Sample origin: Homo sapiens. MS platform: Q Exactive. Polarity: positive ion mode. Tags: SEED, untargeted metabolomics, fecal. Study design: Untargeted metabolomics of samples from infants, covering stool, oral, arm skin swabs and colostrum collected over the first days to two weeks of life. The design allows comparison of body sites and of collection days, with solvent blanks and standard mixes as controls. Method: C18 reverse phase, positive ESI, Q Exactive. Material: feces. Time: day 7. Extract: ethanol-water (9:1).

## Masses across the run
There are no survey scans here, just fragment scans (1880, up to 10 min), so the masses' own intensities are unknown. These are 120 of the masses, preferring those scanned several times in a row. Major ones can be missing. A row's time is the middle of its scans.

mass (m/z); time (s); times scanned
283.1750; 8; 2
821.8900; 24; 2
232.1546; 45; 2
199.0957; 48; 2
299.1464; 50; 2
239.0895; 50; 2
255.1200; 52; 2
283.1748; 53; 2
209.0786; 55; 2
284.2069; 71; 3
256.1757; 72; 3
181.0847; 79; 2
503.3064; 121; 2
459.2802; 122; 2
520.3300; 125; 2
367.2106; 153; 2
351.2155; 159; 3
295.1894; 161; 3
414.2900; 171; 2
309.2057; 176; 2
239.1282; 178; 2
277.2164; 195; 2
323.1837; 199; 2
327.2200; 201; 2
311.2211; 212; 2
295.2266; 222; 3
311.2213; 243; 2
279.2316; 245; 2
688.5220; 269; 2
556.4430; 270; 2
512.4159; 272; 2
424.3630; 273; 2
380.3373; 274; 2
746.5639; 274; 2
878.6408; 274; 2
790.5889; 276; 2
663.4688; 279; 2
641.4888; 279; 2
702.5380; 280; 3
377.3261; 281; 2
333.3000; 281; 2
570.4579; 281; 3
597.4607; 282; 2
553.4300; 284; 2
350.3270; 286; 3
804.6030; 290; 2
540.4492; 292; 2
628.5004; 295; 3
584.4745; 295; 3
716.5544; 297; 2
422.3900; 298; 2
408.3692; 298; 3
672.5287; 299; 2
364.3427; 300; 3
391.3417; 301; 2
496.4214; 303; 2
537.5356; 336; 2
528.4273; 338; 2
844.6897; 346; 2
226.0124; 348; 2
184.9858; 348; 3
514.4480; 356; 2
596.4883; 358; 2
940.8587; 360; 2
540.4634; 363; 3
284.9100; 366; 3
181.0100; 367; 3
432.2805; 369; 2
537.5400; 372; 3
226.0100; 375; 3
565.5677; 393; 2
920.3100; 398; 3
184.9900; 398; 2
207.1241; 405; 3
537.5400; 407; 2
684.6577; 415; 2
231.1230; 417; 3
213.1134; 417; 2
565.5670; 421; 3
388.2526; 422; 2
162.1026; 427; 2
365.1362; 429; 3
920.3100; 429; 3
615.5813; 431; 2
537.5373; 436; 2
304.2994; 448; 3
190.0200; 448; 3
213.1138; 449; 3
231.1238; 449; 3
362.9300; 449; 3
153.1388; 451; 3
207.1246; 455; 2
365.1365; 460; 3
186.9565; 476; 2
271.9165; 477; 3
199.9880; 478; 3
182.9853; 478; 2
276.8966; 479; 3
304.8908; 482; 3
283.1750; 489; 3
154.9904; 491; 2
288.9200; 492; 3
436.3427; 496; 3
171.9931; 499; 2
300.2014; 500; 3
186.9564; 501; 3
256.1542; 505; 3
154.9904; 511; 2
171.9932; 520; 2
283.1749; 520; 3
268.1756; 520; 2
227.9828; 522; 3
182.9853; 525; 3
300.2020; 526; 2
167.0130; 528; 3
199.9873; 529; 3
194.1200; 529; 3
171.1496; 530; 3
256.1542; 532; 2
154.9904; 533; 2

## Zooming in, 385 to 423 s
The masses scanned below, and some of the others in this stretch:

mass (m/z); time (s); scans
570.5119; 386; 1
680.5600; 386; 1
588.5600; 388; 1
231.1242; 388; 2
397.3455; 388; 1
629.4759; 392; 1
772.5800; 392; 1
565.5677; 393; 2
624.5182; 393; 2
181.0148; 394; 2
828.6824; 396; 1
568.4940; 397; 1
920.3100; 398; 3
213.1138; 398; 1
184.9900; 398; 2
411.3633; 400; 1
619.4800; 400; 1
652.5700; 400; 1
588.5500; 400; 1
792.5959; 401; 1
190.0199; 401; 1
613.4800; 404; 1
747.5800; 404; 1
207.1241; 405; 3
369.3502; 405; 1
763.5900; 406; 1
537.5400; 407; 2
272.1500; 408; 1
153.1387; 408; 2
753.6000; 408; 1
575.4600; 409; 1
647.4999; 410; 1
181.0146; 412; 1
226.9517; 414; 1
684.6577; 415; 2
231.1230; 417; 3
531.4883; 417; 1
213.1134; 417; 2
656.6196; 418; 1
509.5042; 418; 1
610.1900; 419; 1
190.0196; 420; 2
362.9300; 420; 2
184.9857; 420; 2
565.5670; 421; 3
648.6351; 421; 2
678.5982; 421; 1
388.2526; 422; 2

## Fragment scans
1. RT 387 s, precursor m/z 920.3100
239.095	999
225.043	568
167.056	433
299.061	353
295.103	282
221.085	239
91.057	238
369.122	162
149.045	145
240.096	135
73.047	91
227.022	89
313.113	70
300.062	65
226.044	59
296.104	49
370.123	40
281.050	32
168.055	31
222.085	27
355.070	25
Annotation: Likely siloxane background ion.

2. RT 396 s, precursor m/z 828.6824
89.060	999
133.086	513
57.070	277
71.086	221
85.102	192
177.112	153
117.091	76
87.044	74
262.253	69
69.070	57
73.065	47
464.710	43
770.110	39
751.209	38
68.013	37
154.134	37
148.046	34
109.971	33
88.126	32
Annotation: Tentative composition C44H94NO12+.
Assigned peaks: 262.253: C18H32N+; 117.091: C6H13O2+; 87.044: C4H7O2+; 85.102: C6H13+; 73.065: C4H9O+; 71.086: C5H11+; 69.070: C5H9+; 57.070: C4H9+
Ranked candidates for C44H90O12 [M+NH4]+: CCCCCCCCCCCCCCCCCCCCCCOCCOCCOCCOCCOCCOCCOCCOCCOCCOCCOCCO (in silico) 0.17; none of these 0.83

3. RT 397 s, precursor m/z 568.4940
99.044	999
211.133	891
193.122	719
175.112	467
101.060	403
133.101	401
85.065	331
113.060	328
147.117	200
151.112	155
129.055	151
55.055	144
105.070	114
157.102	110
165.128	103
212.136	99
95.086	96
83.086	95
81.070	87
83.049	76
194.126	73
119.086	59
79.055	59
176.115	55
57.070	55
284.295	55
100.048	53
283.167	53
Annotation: Candidate ion formulas, none certain: C34H66NO5+ 0.81. Top candidate: [M+NH4]+ of C34H62O5. Under C34H66NO5+: assigned product ions: 284.295 C18H38NO+, 211.133 C12H19O3+, 193.122 C12H17O2+, 175.112 C12H15O+, 165.128 C11H17O+, 157.102 C12H13+, 151.112 C10H15O+, 147.117 C11H15+, 133.101 C10H13+, 129.055 C6H9O3+, 119.086 C9H11+, 113.060 C6H9O2+, 105.070 C8H9+, 101.060 C5H9O2+, 99.044 C5H7O2+, 95.086 C7H11+, 85.065 C5H9O+, 83.086 C6H11+, 83.049 C5H7O+, 81.070 C6H9+, 79.055 C6H7+, 57.070 C4H9+, 55.055 C4H7+.

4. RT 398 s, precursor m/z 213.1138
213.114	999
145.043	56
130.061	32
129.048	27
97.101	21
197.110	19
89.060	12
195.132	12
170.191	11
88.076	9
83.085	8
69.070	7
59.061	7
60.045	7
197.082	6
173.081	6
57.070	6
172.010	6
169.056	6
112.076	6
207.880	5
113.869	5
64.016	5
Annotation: Tentative composition C12H13N4+. This ion alone may not settle the call.

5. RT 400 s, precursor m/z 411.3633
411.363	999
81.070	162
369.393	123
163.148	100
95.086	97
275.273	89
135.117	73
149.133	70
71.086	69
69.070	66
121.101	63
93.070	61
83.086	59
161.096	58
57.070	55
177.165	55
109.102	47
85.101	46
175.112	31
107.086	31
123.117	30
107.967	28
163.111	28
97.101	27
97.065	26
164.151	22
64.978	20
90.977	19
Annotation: Likely formula C29H46O ([M+H]+, ion C29H47O+). Likely class: Steroids and steroid derivatives. This scan alone may not settle the call.
Assigned peaks: 411.363: C29H47O+ (precursor); 275.273: C20H35+; 177.165: C13H21+; 175.112: C12H15O+; 163.148: C12H19+; 163.111: C11H15O+; 161.096: C11H13O+; 149.133: C11H17+; 135.117: C10H15+; 123.117: C9H15+; 121.101: C9H13+; 109.102: C8H13+; 107.086: C8H11+; 97.101: C7H13+; 97.065: C6H9O+; 95.086: C7H11+; 93.070: C7H9+; 85.101: C6H13+; 83.086: C6H11+; 81.070: C6H9+; 71.086: C5H11+; 69.070: C5H9+; 57.070: C4H9+
Ranked candidates for C29H46O [M+H]+: CCC(CCC(C)C1CCC2C3CC=C4CC(=O)C=CC4(C)C3CCC12C)C(C)C 0.16; Stigmasta-3,5-dien-7-one, CCC(CCC(C)C1CCC2C3C(=O)C=C4C=CCCC4(C)C3CCC12C)C(C)C 0.09; CCC(CCC(C)C1CCC2C3CC(=O)C4=CC=CCC4(C)C3CCC12C)C(C)C 0.03; none of these 0.72

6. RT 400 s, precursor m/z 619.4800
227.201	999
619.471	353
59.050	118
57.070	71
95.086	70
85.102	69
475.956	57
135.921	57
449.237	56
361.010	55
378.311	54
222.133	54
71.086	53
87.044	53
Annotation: Small ions: 95.086 C7H11+, 87.044 C4H7O2+, 85.102 C6H13+, 71.086 C5H11+, 59.050 C3H7O+, 57.070 C4H9+.

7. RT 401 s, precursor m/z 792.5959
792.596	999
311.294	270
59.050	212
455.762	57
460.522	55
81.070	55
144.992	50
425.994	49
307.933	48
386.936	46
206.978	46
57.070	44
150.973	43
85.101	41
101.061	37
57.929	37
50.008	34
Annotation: Likely formula C44H83NO9 ([M+Na]+, ion C44H83NNaO9+). This scan alone may not settle the call.
Assigned peaks: 792.596: C44H83NNaO9+ (precursor); 311.294: C20H39O2+; 206.978: C5H3O9+; 101.061: C5H9O2+; 85.101: C6H13+; 81.070: C6H9+; 59.050: C3H7O+; 57.070: C4H9+

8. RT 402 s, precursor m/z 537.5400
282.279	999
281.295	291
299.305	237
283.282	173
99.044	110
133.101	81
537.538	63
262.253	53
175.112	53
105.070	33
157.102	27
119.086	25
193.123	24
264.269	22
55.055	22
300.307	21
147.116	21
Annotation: Likely N-[2-(hexadecanoylamino)ethyl]hexadecanamide, CCCCCCCCCCCCCCCC(=O)NCCNC(=O)CCCCCCCCCCCCCCC or a close isomer (C34H68N2O2, [M+H]+). Likely class: Fatty Acyls.
Assigned peaks: 537.538: C34H69N2O2+ (precursor); 299.305: C18H39N2O+; 282.279: C18H36NO+; 281.295: C18H37N2+; 262.253: C18H32N+; 175.112: C12H15O+; 133.101: C10H13+; 99.044: C5H7O2+

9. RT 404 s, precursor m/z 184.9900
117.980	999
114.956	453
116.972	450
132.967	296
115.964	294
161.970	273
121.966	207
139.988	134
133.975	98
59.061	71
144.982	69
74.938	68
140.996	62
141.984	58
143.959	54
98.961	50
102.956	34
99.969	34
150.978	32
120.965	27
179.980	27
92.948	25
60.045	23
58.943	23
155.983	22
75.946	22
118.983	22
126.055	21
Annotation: Likely inorganic or metal-containing ion.

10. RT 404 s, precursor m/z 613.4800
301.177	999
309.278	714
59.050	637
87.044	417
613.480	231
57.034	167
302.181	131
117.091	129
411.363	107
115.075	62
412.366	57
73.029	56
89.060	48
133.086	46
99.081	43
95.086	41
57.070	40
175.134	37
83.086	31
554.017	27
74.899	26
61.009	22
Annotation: Small ions: 87.044 C4H7O2+, 73.029 C3H5O2+, 59.050 C3H7O+, 57.034 C3H5O+.

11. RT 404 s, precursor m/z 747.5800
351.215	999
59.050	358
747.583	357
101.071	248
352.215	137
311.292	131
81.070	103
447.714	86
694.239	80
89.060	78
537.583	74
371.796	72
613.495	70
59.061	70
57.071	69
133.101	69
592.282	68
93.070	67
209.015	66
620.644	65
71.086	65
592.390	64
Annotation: Small ions: 133.101 C10H13+, 101.071 C4H9N2O+, 93.070 C7H9+, 89.060 C4H9O2+, 81.070 C6H9+, 71.086 C5H11+, 59.061 C2H7N2+, 59.050 C3H7O+, 57.071 C4H9+.

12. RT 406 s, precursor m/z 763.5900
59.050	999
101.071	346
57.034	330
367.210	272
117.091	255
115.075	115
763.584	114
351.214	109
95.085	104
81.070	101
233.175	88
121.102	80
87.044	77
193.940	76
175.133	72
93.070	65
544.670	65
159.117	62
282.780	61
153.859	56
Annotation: Small ions: 159.117 C12H15+, 121.102 C9H13+, 101.071 C4H9N2O+, 95.085 C7H11+, 93.070 C7H9+, 87.044 C4H7O2+, 81.070 C6H9+, 59.050 C3H7O+, 57.034 C3H5O+.

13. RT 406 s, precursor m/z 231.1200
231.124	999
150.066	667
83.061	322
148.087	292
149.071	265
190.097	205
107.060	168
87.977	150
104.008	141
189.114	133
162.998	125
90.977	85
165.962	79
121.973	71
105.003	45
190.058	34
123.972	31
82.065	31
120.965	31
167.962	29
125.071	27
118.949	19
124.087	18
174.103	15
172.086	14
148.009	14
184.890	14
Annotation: Small ions: 107.060 C6H7N2+, 83.061 C4H7N2+.

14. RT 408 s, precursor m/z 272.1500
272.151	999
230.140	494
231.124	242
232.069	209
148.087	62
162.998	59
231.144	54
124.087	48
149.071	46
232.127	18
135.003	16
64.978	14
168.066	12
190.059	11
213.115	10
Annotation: Tentative composition C14H18N5O+. This ion alone may not settle the call.
Assigned peaks: 272.151: C14H18N5O+ (precursor); 231.124: C12H15N4O+; 230.140: C12H16N5+; 149.071: C8H9N2O+; 148.087: C8H10N3+; 124.087: C6H10N3+

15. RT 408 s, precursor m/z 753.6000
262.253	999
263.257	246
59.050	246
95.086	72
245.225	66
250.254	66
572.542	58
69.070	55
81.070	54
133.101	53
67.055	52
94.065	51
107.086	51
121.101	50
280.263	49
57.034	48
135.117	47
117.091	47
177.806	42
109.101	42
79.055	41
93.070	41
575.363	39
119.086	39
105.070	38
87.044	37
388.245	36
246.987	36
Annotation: Tentatively the lipid HexCer 37:4;O2 (C43H77NO8, [M+NH4]+).
Assigned peaks: 572.542: C38H70NO2+; 280.263: C18H34NO+; 262.253: C18H32N+; 250.254: C17H32N+; 135.117: C10H15+; 133.101: C10H13+; 121.101: C9H13+; 117.091: C6H13O2+; 109.101: C8H13+; 107.086: C8H11+; 95.086: C7H11+; 94.065: C6H8N+; 93.070: C7H9+; 81.070: C6H9+; 79.055: C6H7+; 69.070: C5H9+; 67.055: C5H7+; 59.050: C3H7O+; 57.034: C3H5O+

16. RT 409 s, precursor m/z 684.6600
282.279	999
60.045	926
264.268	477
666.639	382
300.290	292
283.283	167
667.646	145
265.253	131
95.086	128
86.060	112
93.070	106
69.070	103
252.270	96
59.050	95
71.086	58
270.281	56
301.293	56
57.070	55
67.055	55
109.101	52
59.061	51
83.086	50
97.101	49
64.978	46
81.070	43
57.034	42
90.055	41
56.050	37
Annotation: Small ions: 109.101 C8H13+, 95.086 C7H11+, 93.070 C7H9+, 86.060 C4H8NO+, 71.086 C5H11+, 69.070 C5H9+, 67.055 C5H7+, 60.045 C2H6NO+, 59.061 C2H7N2+, 59.050 C3H7O+, 57.070 C4H9+.

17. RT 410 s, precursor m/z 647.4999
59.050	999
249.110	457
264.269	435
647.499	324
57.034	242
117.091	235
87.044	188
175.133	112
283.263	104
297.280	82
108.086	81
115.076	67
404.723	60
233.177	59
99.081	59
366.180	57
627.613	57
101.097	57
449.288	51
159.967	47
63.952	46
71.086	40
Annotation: Candidate ion formulas, none certain: C38H67N2O6+ 0.23. Small ions: 101.097 C6H13O+, 99.081 C6H11O+, 87.044 C4H7O2+, 59.050 C3H7O+, 57.034 C3H5O+.

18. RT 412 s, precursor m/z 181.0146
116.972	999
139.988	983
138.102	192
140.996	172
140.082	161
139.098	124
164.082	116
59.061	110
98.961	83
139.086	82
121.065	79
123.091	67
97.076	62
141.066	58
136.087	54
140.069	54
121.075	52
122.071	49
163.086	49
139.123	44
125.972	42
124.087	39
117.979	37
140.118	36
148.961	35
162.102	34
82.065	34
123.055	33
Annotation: Reads as nickel adduct ion (NiC6H9N3+).

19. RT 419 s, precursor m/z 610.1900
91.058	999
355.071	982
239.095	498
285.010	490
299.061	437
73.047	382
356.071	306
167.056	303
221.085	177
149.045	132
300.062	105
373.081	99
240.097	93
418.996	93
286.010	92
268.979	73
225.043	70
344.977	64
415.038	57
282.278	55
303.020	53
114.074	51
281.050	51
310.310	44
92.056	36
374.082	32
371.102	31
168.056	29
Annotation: Likely siloxane background ion.

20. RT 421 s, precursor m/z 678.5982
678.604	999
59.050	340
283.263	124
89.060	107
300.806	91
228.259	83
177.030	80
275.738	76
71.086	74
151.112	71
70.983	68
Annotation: Small ions: 89.060 C4H9O2+, 71.086 C5H11+, 59.050 C3H7O+.

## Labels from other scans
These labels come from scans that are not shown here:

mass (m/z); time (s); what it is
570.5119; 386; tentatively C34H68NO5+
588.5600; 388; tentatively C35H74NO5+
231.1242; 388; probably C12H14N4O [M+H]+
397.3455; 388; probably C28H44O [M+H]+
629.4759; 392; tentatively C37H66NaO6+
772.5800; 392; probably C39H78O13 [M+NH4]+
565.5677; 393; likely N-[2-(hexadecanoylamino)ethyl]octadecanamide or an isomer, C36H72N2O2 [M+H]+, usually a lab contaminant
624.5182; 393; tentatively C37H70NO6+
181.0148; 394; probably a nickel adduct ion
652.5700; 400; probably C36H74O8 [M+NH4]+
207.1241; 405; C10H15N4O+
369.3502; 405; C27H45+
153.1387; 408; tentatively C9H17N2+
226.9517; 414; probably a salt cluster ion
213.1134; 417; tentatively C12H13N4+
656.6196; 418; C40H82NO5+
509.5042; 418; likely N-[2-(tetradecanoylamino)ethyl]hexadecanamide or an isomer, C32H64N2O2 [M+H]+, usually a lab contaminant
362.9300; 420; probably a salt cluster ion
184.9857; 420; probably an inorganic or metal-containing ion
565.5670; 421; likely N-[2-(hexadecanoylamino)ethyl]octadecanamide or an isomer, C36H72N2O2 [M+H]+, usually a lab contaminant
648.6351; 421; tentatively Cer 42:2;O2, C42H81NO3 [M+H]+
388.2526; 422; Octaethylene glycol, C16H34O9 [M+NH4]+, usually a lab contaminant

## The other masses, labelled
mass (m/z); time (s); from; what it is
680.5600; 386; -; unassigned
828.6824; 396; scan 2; tentatively C44H94NO12+
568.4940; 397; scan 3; unassigned
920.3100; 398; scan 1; probably a siloxane background ion
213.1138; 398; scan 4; tentatively C12H13N4+
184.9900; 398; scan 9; probably an inorganic or metal-containing ion
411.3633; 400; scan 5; probably C29H46O [M+H]+
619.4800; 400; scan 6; unassigned
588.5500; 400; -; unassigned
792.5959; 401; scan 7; probably C44H83NO9 [M+Na]+
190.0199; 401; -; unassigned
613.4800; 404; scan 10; unassigned
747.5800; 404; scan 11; unassigned
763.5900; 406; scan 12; unassigned
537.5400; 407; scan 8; likely N-[2-(hexadecanoylamino)ethyl]hexadecanamide or an isomer, C34H68N2O2 [M+H]+, usually a lab contaminant
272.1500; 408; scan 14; tentatively C14H18N5O+
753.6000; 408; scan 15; tentatively HexCer 37:4;O2, C43H77NO8 [M+NH4]+
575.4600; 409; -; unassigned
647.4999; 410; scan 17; unassigned
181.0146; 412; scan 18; probably a nickel adduct ion
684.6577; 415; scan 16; unassigned
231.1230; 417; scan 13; unassigned
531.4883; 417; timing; probably [M+Na]+ of the molecule that gives 509.5042 (C32H64N2O2), usually a lab contaminant
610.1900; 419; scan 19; probably a siloxane background ion
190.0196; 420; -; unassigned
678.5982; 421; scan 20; unassigned

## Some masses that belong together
- At 418 s, 2 masses probably come from one molecule, likely N-[2-(tetradecanoylamino)ethyl]hexadecanamide or an isomer (C32H64N2O2), usually a lab contaminant: 509.5042 [M+H]+ and 531.4883 [M+Na]+.